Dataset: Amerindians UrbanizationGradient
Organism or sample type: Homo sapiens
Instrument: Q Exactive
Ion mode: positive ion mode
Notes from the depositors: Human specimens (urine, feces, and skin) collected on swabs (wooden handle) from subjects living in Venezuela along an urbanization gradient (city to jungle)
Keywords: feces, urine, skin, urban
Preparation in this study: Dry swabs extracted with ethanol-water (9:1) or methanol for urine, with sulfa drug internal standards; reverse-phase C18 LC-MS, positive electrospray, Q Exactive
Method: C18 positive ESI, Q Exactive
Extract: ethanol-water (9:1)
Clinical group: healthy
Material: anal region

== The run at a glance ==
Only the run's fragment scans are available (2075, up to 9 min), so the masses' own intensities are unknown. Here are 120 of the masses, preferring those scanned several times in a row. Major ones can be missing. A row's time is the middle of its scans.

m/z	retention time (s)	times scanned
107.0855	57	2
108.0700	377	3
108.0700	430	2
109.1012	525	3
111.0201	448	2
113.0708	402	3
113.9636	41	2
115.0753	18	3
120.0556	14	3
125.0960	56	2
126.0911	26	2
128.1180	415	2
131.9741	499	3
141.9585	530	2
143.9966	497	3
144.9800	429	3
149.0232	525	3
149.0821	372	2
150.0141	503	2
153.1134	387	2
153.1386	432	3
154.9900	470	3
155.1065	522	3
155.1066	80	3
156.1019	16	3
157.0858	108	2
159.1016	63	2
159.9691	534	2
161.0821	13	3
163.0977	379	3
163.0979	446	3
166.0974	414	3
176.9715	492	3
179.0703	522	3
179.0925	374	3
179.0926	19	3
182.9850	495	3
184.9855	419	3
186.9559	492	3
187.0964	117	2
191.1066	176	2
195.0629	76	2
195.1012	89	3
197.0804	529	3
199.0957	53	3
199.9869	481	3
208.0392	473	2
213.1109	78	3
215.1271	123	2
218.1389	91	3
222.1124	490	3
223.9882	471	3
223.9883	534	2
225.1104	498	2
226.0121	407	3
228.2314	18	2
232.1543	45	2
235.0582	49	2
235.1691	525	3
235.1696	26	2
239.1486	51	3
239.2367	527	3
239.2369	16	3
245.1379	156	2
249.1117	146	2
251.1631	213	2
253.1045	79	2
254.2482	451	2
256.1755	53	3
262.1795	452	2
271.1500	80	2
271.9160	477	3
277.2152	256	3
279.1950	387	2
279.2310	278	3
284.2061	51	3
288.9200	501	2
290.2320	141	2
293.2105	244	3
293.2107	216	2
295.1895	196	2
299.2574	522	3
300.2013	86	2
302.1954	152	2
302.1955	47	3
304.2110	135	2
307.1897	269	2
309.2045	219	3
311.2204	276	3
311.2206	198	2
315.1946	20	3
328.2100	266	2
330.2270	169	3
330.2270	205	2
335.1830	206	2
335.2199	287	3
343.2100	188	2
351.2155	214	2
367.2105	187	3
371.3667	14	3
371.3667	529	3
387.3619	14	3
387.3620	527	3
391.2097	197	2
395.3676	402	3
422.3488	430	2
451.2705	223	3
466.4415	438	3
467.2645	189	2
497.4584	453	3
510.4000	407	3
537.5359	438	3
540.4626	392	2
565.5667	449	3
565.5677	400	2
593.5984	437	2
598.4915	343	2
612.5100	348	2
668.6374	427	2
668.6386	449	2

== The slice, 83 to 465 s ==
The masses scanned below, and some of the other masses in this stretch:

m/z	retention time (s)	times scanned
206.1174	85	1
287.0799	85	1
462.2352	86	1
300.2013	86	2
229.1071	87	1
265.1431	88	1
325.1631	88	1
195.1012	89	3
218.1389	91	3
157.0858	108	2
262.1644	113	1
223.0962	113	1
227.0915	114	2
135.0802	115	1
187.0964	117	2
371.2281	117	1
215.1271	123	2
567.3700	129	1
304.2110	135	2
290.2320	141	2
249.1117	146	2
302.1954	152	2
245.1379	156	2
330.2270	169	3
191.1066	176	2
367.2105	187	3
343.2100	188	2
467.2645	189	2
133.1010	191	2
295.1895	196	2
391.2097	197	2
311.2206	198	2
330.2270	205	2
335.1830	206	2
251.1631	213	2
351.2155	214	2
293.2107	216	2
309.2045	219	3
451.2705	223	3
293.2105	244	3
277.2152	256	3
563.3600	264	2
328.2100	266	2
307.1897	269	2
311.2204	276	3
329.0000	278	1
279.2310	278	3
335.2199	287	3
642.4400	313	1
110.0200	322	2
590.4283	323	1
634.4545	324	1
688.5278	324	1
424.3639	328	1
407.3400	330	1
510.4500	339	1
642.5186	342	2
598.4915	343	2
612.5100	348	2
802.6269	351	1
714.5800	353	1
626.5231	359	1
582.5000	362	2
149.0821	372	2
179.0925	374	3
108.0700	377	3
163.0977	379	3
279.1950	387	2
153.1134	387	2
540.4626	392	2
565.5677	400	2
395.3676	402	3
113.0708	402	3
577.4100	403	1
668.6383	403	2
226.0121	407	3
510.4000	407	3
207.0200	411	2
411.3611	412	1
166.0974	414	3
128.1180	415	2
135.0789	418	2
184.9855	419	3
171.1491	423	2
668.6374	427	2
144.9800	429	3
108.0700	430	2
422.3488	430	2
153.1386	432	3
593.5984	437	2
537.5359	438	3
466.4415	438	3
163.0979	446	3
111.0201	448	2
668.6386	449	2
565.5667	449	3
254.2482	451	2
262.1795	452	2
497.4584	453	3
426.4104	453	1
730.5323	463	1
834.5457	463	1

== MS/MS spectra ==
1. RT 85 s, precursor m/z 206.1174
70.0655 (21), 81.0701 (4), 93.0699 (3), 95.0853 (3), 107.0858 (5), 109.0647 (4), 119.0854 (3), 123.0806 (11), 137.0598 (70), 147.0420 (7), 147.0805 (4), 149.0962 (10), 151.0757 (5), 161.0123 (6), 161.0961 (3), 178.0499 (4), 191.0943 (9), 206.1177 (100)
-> Tentative composition C12H16NO2+. (p = 0.81).
Peak assignments:
70.0655: C4H8N+
81.0701: C6H9+
93.0699: C7H9+
95.0853: C7H11+
107.0858: C8H11+
109.0647: C7H9O+
119.0854: C9H11+
137.0598: C8H9O2+
147.0805: C10H11O+
149.0962: C10H13O+
151.0757: C9H11O2+
161.0961: C11H13O+
191.0943: C11H13NO2+•
206.1177: C12H16NO2+ precursor

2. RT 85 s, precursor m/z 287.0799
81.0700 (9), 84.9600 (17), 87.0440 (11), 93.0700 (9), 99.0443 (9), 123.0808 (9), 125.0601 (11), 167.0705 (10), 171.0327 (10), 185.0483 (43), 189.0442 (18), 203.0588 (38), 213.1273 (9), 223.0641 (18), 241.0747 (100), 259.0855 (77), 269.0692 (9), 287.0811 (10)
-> Reads as metal adduct ion. (p = 0.51)

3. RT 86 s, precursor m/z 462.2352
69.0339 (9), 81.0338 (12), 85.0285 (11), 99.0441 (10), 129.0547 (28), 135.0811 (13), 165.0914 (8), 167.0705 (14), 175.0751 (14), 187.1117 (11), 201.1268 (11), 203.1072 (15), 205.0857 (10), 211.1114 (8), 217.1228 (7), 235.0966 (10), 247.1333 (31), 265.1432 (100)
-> Tentatively dihydrophaseic acid 4-O-glucoside, CC(C=CC1(O)C2(C)COC1(C)CC(OC1OC(CO)C(O)C(O)C1O)C2)=CC(=O)O or a related isomer (C21H32O10, [M+NH4]+). (p = 0.67). Class: Prenol lipids.
Peak assignments:
69.0339: C4H5O+
81.0338: C5H5O+
85.0285: C4H5O2+
99.0441: C5H7O2+
129.0547: C6H9O3+
135.0811: C9H11O+
165.0914: C10H13O2+
167.0705: C9H11O3+
175.0751: C11H11O2+
187.1117: C13H15O+
201.1268: C14H17O+
203.1072: C13H15O2+
205.0857: C12H13O3+
211.1114: C15H15O+
217.1228: C14H17O2+
235.0966: C13H15O4+
247.1333: C15H19O3+
265.1432: C15H21O4+
Ranked candidates for C21H32O10 [M+NH4]+:
0.29 dihydrophaseic acid 4-O-glucoside, CC(C=CC1(O)C2(C)COC1(C)CC(OC1OC(CO)C(O)C(O)C1O)C2)=CC(=O)O
0.71 not listed

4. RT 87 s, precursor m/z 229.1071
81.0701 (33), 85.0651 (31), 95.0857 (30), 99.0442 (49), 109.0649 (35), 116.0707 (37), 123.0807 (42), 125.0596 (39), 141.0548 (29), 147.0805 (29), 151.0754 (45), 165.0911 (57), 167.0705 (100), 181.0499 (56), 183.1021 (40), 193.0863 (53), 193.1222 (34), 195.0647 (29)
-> Precursor loses 2 H2O to 193.0863, CH2O2 to 183.1021, CH2O2 + H2O to 165.0911. By mass alone: 95.0857 C7H11+, 85.0651 C5H9O+, 81.0701 C6H9+.

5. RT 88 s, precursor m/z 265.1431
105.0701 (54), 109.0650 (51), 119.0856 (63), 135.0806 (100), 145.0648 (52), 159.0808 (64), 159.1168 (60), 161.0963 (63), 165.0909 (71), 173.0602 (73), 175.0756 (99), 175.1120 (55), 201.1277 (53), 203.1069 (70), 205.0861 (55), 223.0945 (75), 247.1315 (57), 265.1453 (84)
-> Precursor loses CH2O2 + H2O to 201.1277, C6H10O4 to 119.0856. By mass alone: 159.1168 C12H15+, 119.0856 C9H11+, 109.0650 C7H9O+, 105.0701 C8H9+.

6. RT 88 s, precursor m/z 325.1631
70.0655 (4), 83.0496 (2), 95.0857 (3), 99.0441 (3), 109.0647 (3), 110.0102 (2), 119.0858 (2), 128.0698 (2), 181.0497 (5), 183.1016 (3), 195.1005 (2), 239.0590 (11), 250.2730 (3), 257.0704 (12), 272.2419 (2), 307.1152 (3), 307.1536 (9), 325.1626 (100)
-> Precursor loses H2O to 307.1536. By mass alone: 119.0858 C9H11+, 95.0857 C7H11+, 83.0496 C5H7O+, 70.0655 C4H8N+. Often a marker: 70.0655 (proline immonium); isomers are possible.

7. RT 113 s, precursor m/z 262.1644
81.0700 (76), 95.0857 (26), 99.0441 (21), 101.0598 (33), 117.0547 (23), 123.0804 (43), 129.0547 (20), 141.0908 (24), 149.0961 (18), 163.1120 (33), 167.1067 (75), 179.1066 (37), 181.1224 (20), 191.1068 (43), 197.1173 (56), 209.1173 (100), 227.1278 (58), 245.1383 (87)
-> The ion is C12H24NO5+. (p = 1.00).
Peak assignments:
81.0700: C6H9+
95.0857: C7H11+
99.0441: C5H7O2+
101.0598: C5H9O2+
117.0547: C5H9O3+
129.0547: C6H9O3+
141.0908: C8H13O2+
149.0961: C10H13O+
163.1120: C11H15O+
167.1067: C10H15O2+
179.1066: C11H15O2+
181.1224: C11H17O2+
191.1068: C12H15O2+
197.1173: C11H17O3+
209.1173: C12H17O3+
227.1278: C12H19O4+
245.1383: C12H21O5+

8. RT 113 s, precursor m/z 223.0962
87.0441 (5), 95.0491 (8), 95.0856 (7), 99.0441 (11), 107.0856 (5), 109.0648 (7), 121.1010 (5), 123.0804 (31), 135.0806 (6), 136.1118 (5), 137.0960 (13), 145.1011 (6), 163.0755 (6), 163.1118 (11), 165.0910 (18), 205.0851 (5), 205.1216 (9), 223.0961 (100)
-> Tentative composition C12H15O4+. (p = 0.80).
Peak assignments:
87.0441: C4H7O2+
95.0491: C6H7O+
95.0856: C7H11+
99.0441: C5H7O2+
107.0856: C8H11+
109.0648: C7H9O+
135.0806: C9H11O+
137.0960: C9H13O+
145.1011: C11H13+
163.0755: C10H11O2+
165.0910: C10H13O2+
205.0851: C12H13O3+
223.0961: C12H15O4+ precursor

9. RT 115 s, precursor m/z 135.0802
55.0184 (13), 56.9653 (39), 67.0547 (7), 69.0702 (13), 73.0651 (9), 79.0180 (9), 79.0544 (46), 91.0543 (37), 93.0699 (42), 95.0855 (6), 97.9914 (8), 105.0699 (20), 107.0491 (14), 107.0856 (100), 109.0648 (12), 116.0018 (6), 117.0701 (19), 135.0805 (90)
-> The ion is C9H11O+. (p = 1.00).
Peak assignments:
55.0184: C3H3O+
67.0547: C5H7+
69.0702: C5H9+
79.0180: C5H3O+
79.0544: C6H7+
91.0543: C7H7+
93.0699: C7H9+
105.0699: C8H9+
107.0491: C7H7O+
107.0856: C8H11+
109.0648: C7H9O+
117.0701: C9H9+
135.0805: C9H11O+ precursor

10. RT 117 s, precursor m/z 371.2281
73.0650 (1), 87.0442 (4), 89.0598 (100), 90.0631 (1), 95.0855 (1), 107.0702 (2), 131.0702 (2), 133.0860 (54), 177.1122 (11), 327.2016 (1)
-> Best structure, with high confidence: Octaethylene glycol, OCCOCCOCCOCCOCCOCCOCCOCCO (C16H34O9, [M+H]+). (p = 0.92). Class: Organooxygen compounds.
Peak assignments:
87.0442: C4H7O2+
89.0598: C4H9O2+
177.1122: C8H17O4+
Ranked candidates for C16H34O9 [M+H]+:
0.92 Octaethylene glycol, OCCOCCOCCOCCOCCOCCOCCOCCO
0.08 not listed

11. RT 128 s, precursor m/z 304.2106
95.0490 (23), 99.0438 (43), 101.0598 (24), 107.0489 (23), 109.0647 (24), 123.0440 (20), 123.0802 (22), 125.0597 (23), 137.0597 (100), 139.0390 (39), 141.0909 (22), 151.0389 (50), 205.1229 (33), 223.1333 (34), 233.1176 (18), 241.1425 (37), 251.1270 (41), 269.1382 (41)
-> The ion is C15H30NO5+. Another ion of the same compound would help confirm this. (p = 0.92).
Peak assignments:
95.0490: C6H7O+
99.0438: C5H7O2+
101.0598: C5H9O2+
107.0489: C7H7O+
109.0647: C7H9O+
123.0440: C7H7O2+
125.0597: C7H9O2+
137.0597: C8H9O2+
139.0390: C7H7O3+
141.0909: C8H13O2+
151.0389: C8H7O3+
205.1229: C13H17O2+
223.1333: C13H19O3+
241.1425: C13H21O4+

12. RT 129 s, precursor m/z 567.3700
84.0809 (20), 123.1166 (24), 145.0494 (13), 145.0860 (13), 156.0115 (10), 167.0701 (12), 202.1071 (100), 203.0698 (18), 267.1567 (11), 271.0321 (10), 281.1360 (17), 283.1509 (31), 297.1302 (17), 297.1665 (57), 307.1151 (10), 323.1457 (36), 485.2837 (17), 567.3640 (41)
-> By mass alone: 123.1166 C9H15+, 84.0809 C5H10N+. Often a marker: 84.0809 (lysine or pipecolate immonium); isomers are possible.

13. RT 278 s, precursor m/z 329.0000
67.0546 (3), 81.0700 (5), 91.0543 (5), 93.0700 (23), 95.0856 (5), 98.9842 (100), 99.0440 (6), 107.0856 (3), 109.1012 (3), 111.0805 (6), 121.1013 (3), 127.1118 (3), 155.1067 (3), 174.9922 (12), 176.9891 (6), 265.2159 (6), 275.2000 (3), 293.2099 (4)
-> By mass alone: 95.0856 C7H11+, 93.0700 C7H9+.

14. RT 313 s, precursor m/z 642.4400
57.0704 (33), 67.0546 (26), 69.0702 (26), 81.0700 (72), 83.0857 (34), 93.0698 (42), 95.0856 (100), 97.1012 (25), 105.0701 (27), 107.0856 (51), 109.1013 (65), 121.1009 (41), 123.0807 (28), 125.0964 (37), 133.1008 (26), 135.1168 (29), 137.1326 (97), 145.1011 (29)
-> Formula candidates: C31H64NO12+, score 0.15. By mass alone: 145.1011 C11H13+, 137.1326 C10H17+, 135.1168 C10H15+, 109.1013 C8H13+, 107.0856 C8H11+, 105.0701 C8H9+, 97.1012 C7H13+, 95.0856 C7H11+, 93.0698 C7H9+, 83.0857 C6H11+, 81.0700 C6H9+, 69.0702 C5H9+, 67.0546 C5H7+, 57.0704 C4H9+.

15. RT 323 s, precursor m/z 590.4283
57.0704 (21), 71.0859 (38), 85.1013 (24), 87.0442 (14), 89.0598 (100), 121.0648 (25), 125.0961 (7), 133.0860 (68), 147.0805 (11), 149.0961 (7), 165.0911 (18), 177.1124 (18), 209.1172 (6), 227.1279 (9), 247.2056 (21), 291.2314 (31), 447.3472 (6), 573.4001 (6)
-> Level 3: related to the [M+NH4]+ ion of Nonoxynol-9, CCCCCCCCCc1ccc(OCCOCCOCCOCCOCCOCCOCCOCCOCCO)cc1, with -C2H4O (-44.0262 Da). Formula C31H56O9, [M+NH4]+. Treat the relationship as a lead only.
Peak assignments:
57.0704: C4H9+
71.0859: C5H11+
85.1013: C6H13+
87.0442: C4H7O2+
121.0648: C8H9O+
147.0805: C10H11O+
149.0961: C10H13O+
165.0911: C10H13O2+
209.1172: C12H17O3+
247.2056: C17H27O+
291.2314: C19H31O2+
573.4001: C31H57O9+

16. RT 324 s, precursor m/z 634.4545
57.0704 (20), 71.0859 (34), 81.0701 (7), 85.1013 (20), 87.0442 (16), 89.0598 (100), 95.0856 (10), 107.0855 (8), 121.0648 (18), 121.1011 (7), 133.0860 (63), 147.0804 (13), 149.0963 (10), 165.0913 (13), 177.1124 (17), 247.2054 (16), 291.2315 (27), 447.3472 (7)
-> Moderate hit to Nonoxynol-9, CCCCCCCCCc1ccc(OCCOCCOCCOCCOCCOCCOCCOCCOCCO)cc1; C33H60O10 as [M+NH4]+. The formula is firmer than the structure.
Peak assignments:
57.0704: C4H9+
71.0859: C5H11+
85.1013: C6H13+
87.0442: C4H7O2+
89.0598: C4H9O2+
121.0648: C8H9O+
147.0804: C10H11O+
149.0963: C10H13O+
165.0913: C10H13O2+
177.1124: C8H17O4+
247.2054: C17H27O+
291.2315: C19H31O2+

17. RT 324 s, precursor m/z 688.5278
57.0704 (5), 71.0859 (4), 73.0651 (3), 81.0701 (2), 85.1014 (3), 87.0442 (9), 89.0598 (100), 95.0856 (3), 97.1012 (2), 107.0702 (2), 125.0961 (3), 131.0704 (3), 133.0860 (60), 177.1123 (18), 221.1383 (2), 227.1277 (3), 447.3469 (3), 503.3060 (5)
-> Tentative composition C38H75NO7P+. A better scan would help confirm this. (p = 0.82).
Peak assignments:
57.0704: C4H9+
87.0442: C4H7O2+

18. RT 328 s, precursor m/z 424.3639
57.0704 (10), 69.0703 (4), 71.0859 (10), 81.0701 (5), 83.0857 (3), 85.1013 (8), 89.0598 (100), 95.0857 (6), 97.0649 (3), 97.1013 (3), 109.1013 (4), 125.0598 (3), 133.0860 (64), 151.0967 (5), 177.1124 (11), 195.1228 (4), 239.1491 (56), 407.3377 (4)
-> [M+NH4]+ of C22H46O6; probably Laureth-5, CCCCCCCCCCCCOCCOCCOCCOCCOCCO or a near isomer. (p = 0.79). Class: Organooxygen compounds.
Peak assignments:
57.0704: C4H9+
71.0859: C5H11+
81.0701: C6H9+
85.1013: C6H13+
95.0857: C7H11+
109.1013: C8H13+
151.0967: C6H15O4+
195.1228: C8H19O5+
239.1491: C10H23O6+
407.3377: C22H47O6+

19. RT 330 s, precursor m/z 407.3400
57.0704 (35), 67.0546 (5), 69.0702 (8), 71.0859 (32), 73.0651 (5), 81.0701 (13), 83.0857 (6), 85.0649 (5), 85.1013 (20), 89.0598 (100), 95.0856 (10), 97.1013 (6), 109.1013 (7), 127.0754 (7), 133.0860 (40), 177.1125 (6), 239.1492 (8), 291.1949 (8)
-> Elutes with scan 18, and the two masses fit one molecule, C22H46O6, as [M+NH4]+ there and [M+H]+ here. Without that clue: By mass alone: 109.1013 C8H13+, 97.1013 C7H13+, 95.0856 C7H11+, 89.0598 C4H9O2+, 85.1013 C6H13+, 83.0857 C6H11+, 81.0701 C6H9+, 71.0859 C5H11+, 69.0702 C5H9+, 57.0704 C4H9+. Often a marker: 89.0598 (polyethylene glycol unit); isomers are possible.

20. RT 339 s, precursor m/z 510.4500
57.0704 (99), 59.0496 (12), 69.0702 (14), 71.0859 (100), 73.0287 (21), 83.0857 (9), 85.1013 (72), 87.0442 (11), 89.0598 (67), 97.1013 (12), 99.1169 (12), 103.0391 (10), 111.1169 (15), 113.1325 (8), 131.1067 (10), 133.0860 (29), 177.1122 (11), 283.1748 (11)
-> By mass alone: 113.1325 C8H17+, 111.1169 C8H15+, 103.0391 C4H7O3+, 99.1169 C7H15+, 97.1013 C7H13+, 89.0598 C4H9O2+, 87.0442 C4H7O2+, 85.1013 C6H13+, 83.0857 C6H11+, 73.0287 C3H5O2+, 71.0859 C5H11+, 69.0702 C5H9+, 59.0496 C3H7O+, 57.0704 C4H9+. Often a marker: 89.0598 (polyethylene glycol unit); isomers are possible.

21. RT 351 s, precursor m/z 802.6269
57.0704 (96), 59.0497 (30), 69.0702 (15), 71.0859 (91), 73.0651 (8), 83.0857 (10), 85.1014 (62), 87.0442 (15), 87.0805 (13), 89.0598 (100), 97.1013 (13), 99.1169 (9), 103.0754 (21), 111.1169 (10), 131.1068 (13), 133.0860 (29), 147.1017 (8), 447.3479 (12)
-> Tentative composition C41H88NO13+. (p = 0.67).
Peak assignments:
57.0704: C4H9+
59.0497: C3H7O+
69.0702: C5H9+
71.0859: C5H11+
73.0651: C4H9O+
83.0857: C6H11+
85.1014: C6H13+
87.0442: C4H7O2+
87.0805: C5H11O+
89.0598: C4H9O2+
97.1013: C7H13+
99.1169: C7H15+
103.0754: C5H11O2+
111.1169: C8H15+
131.1068: C7H15O2+
147.1017: C7H15O3+
Ranked candidates for C41H84O13 [M+NH4]+:
0.15 CCCCCCCCCCCCCOCCOCCOCCOCCOCCOCCOCCOCCOCCOCCOCCOCCOCCCC
0.08 CCCCCCCCCCCCCCCCCOCCOCCOCCOCCOCCOCCOCCOCCOCCOCCOCCOCCO
0.77 not listed

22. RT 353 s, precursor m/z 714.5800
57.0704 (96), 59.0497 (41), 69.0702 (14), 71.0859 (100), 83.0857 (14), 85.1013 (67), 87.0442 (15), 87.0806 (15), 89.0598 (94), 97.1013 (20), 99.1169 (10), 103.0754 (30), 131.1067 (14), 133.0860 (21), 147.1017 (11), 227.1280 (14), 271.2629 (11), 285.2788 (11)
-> By mass alone: 99.1169 C7H15+, 97.1013 C7H13+, 89.0598 C4H9O2+, 87.0442 C4H7O2+, 85.1013 C6H13+, 83.0857 C6H11+, 71.0859 C5H11+, 69.0702 C5H9+, 59.0497 C3H7O+, 57.0704 C4H9+. Often a marker: 89.0598 (polyethylene glycol unit); isomers are possible.

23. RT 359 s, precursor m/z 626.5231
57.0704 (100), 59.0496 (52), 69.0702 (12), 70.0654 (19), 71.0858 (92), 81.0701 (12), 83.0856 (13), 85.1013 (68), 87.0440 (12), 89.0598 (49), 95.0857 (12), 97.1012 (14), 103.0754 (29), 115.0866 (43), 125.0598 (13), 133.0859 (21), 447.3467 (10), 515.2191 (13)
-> Tentative composition C33H72NO9+. A better scan would help confirm this. (p = 0.69).
Peak assignments:
57.0704: C4H9+
59.0496: C3H7O+
69.0702: C5H9+
71.0858: C5H11+
81.0701: C6H9+
83.0856: C6H11+
85.1013: C6H13+
87.0440: C4H7O2+
95.0857: C7H11+
97.1012: C7H13+
103.0754: C5H11O2+
125.0598: C7H9O2+
Ranked candidates for C33H68O9 [M+NH4]+:
0.11 CCCCCCCCCCCCCCCCCOCCOCCOCCOCCOCCOCCOCCOCCO
0.06 CCCCCCCCCCCCCCCOCC(C)OCC(C)OCCOCCOCCOCCOCCOCCO
0.04 CCCCCCCCCCCCOCC(C)OCC(C)OCC(C)OCC(C)OCC(C)OCCOCCOCCO
0.79 not listed

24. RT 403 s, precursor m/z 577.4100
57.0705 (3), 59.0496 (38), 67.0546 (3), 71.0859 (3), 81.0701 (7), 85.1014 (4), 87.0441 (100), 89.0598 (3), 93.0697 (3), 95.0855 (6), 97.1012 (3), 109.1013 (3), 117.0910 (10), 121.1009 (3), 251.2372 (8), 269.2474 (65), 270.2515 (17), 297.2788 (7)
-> Formula candidates: C34H57O7+, score 0.77. If right, neutral C34H56O7, [M+H]+. Assuming C34H57O7+: fragment formulas: 297.2788 C19H37O2+, 269.2474 C17H33O2+, 251.2372 C17H31O+, 117.0910 C6H13O2+, 95.0855 C7H11+, 87.0441 C4H7O2+, 81.0701 C6H9+, 59.0496 C3H7O+.

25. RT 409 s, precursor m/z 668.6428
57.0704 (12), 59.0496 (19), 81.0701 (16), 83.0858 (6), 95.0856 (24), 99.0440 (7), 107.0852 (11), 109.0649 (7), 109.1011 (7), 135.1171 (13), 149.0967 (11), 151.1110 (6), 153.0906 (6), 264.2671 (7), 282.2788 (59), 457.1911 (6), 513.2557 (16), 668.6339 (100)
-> By mass alone: 149.0967 C10H13O+, 135.1171 C10H15+, 109.1011 C8H13+, 107.0852 C8H11+, 95.0856 C7H11+, 83.0858 C6H11+, 81.0701 C6H9+, 59.0496 C3H7O+, 57.0704 C4H9+.

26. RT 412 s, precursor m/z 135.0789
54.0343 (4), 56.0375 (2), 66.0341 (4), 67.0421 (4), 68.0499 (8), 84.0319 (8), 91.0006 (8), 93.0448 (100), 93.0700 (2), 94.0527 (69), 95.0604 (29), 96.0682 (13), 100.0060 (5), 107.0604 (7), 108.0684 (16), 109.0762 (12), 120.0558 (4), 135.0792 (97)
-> Precursor loses HCN to 108.0684. By mass alone: 107.0604 C6H7N2+, 95.0604 C5H7N2+, 93.0448 C5H5N2+, 68.0499 C4H6N+.

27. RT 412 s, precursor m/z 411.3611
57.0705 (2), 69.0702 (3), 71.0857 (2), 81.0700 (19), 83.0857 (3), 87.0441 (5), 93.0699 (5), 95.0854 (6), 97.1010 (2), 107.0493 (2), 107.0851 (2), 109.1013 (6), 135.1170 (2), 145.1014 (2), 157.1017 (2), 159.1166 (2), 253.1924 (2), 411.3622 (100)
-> Ion C29H47O+, likely [M+H]+ of C29H46O; structure open. (p = 0.79). Class: Steroids and steroid derivatives.
Peak assignments:
57.0705: C4H9+
69.0702: C5H9+
71.0857: C5H11+
81.0700: C6H9+
83.0857: C6H11+
93.0699: C7H9+
95.0854: C7H11+
97.1010: C7H13+
107.0493: C7H7O+
107.0851: C8H11+
109.1013: C8H13+
135.1170: C10H15+
145.1014: C11H13+
157.1017: C12H13+
159.1166: C12H15+
411.3622: C29H47O+ precursor
Ranked candidates:
0.32 Stigmasta-3,5-dien-7-one, CCC(CCC(C)C1CCC2C3C(=O)C=C4C=CCCC4(C)C3CCC12C)C(C)C as [M+H]+
0.06 CCC(CCC(C)C1CCC2C3C(=O)C=C4CC(O)CCC4(C)C3CCC12C)C(C)C as [M+H-H2O]+
0.04 Stigmasta-4,6-dien-3-one, CCC(CCC(C)C1CCC2C3C=CC4=CC(=O)CCC4(C)C3CCC12C)C(C)C as [M+H]+
0.58 not listed

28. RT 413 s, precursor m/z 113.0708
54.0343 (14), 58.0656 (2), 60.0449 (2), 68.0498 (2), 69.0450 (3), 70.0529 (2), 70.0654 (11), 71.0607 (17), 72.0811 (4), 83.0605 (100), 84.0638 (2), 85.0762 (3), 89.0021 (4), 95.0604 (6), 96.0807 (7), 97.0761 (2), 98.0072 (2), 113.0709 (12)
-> Ion C5H9N2O+, likely [M+H]+ of C5H8N2O; structure open. (p = 0.77).
Peak assignments:
54.0343: C3H4N+
70.0654: C4H8N+
71.0607: C3H7N2+
83.0605: C4H7N2+
95.0604: C5H7N2+
113.0709: C5H9N2O+ precursor

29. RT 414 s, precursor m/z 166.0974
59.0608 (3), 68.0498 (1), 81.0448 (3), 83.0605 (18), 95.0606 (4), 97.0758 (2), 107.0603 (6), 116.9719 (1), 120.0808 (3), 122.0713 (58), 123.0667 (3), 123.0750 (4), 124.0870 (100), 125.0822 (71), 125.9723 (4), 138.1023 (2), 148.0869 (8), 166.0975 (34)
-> Ion C8H12N3O+, likely [M+H]+ of C8H11N3O; structure open. (p = 0.88).
Peak assignments:
83.0605: C4H7N2+
107.0603: C6H7N2+
122.0713: C6H8N3+
124.0870: C6H10N3+
148.0869: C8H10N3+
166.0975: C8H12N3O+ precursor
Ranked candidates for C8H11N3O [M+H]+:
0.05 N-[(2-methylpyrimidin-4-yl)methyl]acetamide, CC(=O)NCc1ccnc(C)n1
0.05 CC(=O)Cc1cnc(C)nc1N (in silico)
0.03 Cc1ncc(CCC=O)c(N)n1 (in silico)
0.87 not listed

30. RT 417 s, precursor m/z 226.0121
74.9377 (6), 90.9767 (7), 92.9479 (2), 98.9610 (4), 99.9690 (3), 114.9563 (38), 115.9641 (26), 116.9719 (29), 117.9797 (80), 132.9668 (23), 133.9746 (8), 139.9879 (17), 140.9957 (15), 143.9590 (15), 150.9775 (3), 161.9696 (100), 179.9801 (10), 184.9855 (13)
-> Reads as inorganic or metal-containing ion. (p = 0.80)

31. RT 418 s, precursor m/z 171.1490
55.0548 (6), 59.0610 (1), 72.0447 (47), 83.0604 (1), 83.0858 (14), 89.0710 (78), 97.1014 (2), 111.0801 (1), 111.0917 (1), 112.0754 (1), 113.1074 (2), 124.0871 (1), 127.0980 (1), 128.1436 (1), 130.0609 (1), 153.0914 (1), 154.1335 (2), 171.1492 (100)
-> Tentatively 3-Cyclohexyl-1,1-dimethylurea, CN(C)C(=O)NC1CCCCC1 or a related isomer (C9H18N2O, [M+H]+). (p = 0.57).
Peak assignments:
55.0548: C4H7+
72.0447: C3H6NO+
83.0858: C6H11+
89.0710: C3H9N2O+
171.1492: C9H19N2O+ precursor
Ranked candidates for C9H18N2O [M+H]+:
0.33 3-Cyclohexyl-1,1-dimethylurea, CN(C)C(=O)NC1CCCCC1
0.67 not listed

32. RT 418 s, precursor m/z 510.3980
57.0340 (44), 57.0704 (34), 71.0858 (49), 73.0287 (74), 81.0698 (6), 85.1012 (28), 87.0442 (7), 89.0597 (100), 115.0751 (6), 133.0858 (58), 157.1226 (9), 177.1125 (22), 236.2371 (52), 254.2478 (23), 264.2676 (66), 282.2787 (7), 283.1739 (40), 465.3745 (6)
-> Tentative composition C26H56NO8+. A better scan would help confirm this. (p = 0.85).
Peak assignments:
57.0340: C3H5O+
57.0704: C4H9+
71.0858: C5H11+
73.0287: C3H5O2+
81.0698: C6H9+
85.1012: C6H13+
87.0442: C4H7O2+
89.0597: C4H9O2+
115.0751: C6H11O2+
157.1226: C9H17O2+
177.1125: C8H17O4+
236.2371: C16H30N+
254.2478: C16H32NO+
264.2676: C18H34N+
283.1739: C12H27O7+

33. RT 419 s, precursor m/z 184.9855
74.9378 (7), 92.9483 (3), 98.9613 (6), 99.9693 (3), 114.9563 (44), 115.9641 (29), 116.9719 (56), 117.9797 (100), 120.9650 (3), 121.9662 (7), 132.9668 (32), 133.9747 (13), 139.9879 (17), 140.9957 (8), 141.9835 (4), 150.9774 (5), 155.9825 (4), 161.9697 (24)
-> Reads as inorganic or metal-containing ion. (p = 0.80)

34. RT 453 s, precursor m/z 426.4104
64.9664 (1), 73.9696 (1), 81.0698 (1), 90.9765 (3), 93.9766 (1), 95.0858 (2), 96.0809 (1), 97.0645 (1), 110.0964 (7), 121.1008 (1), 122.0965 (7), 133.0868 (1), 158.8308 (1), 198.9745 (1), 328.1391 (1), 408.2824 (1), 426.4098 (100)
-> Tentative composition C30H52N+. Another ion of the same compound would help confirm this. (p = 0.75).
Peak assignments:
81.0698: C6H9+
95.0858: C7H11+
96.0809: C6H10N+
110.0964: C7H12N+
122.0965: C8H12N+
426.4098: C30H52N+ precursor

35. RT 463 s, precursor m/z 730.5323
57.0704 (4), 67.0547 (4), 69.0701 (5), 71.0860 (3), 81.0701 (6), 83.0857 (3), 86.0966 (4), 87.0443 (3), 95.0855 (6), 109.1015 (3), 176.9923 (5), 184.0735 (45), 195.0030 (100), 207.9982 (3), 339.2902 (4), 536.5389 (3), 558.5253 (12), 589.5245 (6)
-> Tentative composition C40H77NO8P+. A better scan would help confirm this. Some main peaks are unassigned, so the spectrum may be mixed.

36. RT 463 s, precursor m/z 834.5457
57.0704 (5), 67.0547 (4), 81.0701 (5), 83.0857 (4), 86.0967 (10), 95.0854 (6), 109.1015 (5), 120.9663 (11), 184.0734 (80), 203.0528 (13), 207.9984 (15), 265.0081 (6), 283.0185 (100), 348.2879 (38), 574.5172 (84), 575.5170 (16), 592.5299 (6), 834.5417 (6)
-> A weak lead: PI-Cer 35:0;O3, C41H82NO12P, [M+Na]+. Another ion of the same compound would help confirm this. (p = 0.52).
Peak assignments:
57.0704: C4H9+
67.0547: C5H7+
81.0701: C6H9+
83.0857: C6H11+
86.0967: C5H12N+
95.0854: C7H11+
109.1015: C8H13+
203.0528: C6H12NaO6+
207.9984: C3H8NNaO6P+
265.0081: C6H11NaO8P+
283.0185: C6H13NaO9P+
834.5417: C41H82NNaO12P+ precursor

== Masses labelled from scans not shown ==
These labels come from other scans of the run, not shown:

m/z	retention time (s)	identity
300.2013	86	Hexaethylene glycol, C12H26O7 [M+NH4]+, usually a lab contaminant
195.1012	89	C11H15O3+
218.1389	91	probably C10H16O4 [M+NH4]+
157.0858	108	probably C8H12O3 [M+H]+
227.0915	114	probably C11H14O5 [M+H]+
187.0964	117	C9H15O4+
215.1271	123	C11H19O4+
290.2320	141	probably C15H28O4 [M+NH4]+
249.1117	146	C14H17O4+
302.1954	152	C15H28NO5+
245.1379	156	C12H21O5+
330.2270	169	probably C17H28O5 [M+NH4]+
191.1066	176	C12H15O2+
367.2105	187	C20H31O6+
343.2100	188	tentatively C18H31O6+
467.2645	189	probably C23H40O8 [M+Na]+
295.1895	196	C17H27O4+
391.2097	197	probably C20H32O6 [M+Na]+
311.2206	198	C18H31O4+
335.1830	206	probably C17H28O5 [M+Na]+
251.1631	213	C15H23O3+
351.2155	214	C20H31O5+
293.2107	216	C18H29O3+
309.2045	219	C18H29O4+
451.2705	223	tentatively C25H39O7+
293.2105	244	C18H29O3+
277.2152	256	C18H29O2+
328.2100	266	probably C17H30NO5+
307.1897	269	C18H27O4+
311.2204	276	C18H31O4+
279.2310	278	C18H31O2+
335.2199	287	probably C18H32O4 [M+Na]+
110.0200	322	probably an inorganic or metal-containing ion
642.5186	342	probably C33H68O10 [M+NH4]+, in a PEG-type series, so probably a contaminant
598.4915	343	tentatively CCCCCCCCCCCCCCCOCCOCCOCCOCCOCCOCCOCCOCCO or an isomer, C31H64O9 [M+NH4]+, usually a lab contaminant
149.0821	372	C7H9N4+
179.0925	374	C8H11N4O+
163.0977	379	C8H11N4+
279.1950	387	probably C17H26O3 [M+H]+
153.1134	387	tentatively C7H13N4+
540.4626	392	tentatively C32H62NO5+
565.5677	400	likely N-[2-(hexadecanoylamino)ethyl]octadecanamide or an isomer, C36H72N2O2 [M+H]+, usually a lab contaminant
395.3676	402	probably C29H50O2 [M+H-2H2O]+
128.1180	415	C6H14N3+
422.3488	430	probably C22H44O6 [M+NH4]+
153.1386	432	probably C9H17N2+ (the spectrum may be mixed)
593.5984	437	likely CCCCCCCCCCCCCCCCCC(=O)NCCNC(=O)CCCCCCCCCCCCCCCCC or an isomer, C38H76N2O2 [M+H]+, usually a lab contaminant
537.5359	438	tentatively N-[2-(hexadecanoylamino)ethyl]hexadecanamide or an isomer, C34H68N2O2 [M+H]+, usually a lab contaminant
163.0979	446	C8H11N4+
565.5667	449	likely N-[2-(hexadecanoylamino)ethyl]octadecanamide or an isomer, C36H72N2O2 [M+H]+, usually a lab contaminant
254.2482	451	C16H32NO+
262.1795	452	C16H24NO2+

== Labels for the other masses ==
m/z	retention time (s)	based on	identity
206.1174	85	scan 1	tentatively C12H16NO2+
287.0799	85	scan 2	probably a metal adduct ion
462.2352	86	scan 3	tentatively dihydrophaseic acid 4-O-glucoside or an isomer, C21H32O10 [M+NH4]+
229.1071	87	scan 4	unknown
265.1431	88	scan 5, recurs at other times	unknown (perhaps background, or a peak's tail)
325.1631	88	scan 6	unknown
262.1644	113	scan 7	C12H24NO5+
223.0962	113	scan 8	tentatively C12H15O4+
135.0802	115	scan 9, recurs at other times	C9H11O+ (perhaps background, or a peak's tail)
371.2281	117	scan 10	Octaethylene glycol, C16H34O9 [M+H]+, usually a lab contaminant
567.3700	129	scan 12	unknown
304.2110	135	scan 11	probably C15H30NO5+
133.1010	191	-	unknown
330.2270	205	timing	probably [M+NH4]+ of the molecule that gives 335.1830 (C17H28O5)
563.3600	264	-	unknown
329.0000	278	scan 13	unknown
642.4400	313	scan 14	unknown
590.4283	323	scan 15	probably C31H56O9 [M+NH4]+, in a PEG-type series, so probably a contaminant
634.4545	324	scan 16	tentatively Nonoxynol-9 or an isomer, C33H60O10 [M+NH4]+, usually a lab contaminant
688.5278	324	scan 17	tentatively C38H75NO7P+, in a PEG-type series, so probably a contaminant
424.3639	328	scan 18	likely Laureth-5 or an isomer, C22H46O6 [M+NH4]+, usually a lab contaminant
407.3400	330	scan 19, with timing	probably [M+H]+ of the molecule that gives 424.3639 (likely Laureth-5 or an isomer), usually a lab contaminant
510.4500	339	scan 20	unknown
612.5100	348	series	likely an ethoxylated polymer, one of a series with steps of C2H4O
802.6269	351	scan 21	tentatively C41H88NO13+
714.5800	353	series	likely an ethoxylated polymer, one of a series with steps of C2H4O
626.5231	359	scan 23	tentatively C33H72NO9+, in a PEG-type series, so probably a contaminant
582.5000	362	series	likely an ethoxylated polymer, one of a series with steps of C2H4O
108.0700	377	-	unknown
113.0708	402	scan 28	probably C5H8N2O [M+H]+
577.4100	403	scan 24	unknown
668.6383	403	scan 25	unknown
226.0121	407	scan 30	probably an inorganic or metal-containing ion
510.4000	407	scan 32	tentatively C26H56NO8+
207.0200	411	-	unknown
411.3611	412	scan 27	probably C29H46O [M+H]+
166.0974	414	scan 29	probably C8H11N3O [M+H]+
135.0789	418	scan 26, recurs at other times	unknown (perhaps background, or a peak's tail)
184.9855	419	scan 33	probably an inorganic or metal-containing ion
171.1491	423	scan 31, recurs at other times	tentatively 3-Cyclohexyl-1,1-dimethylurea or an isomer, C9H18N2O [M+H]+ (perhaps background, or a peak's tail)
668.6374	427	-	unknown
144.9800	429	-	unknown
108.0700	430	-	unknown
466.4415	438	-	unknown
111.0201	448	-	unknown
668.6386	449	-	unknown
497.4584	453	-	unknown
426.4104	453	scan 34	tentatively C30H52N+
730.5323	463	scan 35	tentatively C40H77NO8P+ (the spectrum may be mixed)
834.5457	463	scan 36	tentatively PI-Cer 35:0;O3, C41H82NO12P [M+Na]+

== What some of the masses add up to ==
- At 206 s, 2 masses probably come from one molecule, C17H28O5: 335.1830 [M+Na]+ and 330.2270 [M+NH4]+.
- At 328 s, 2 masses probably come from one molecule, likely Laureth-5 or an isomer (C22H46O6), usually a lab contaminant: 424.3639 [M+NH4]+ and 407.3400 [M+H]+.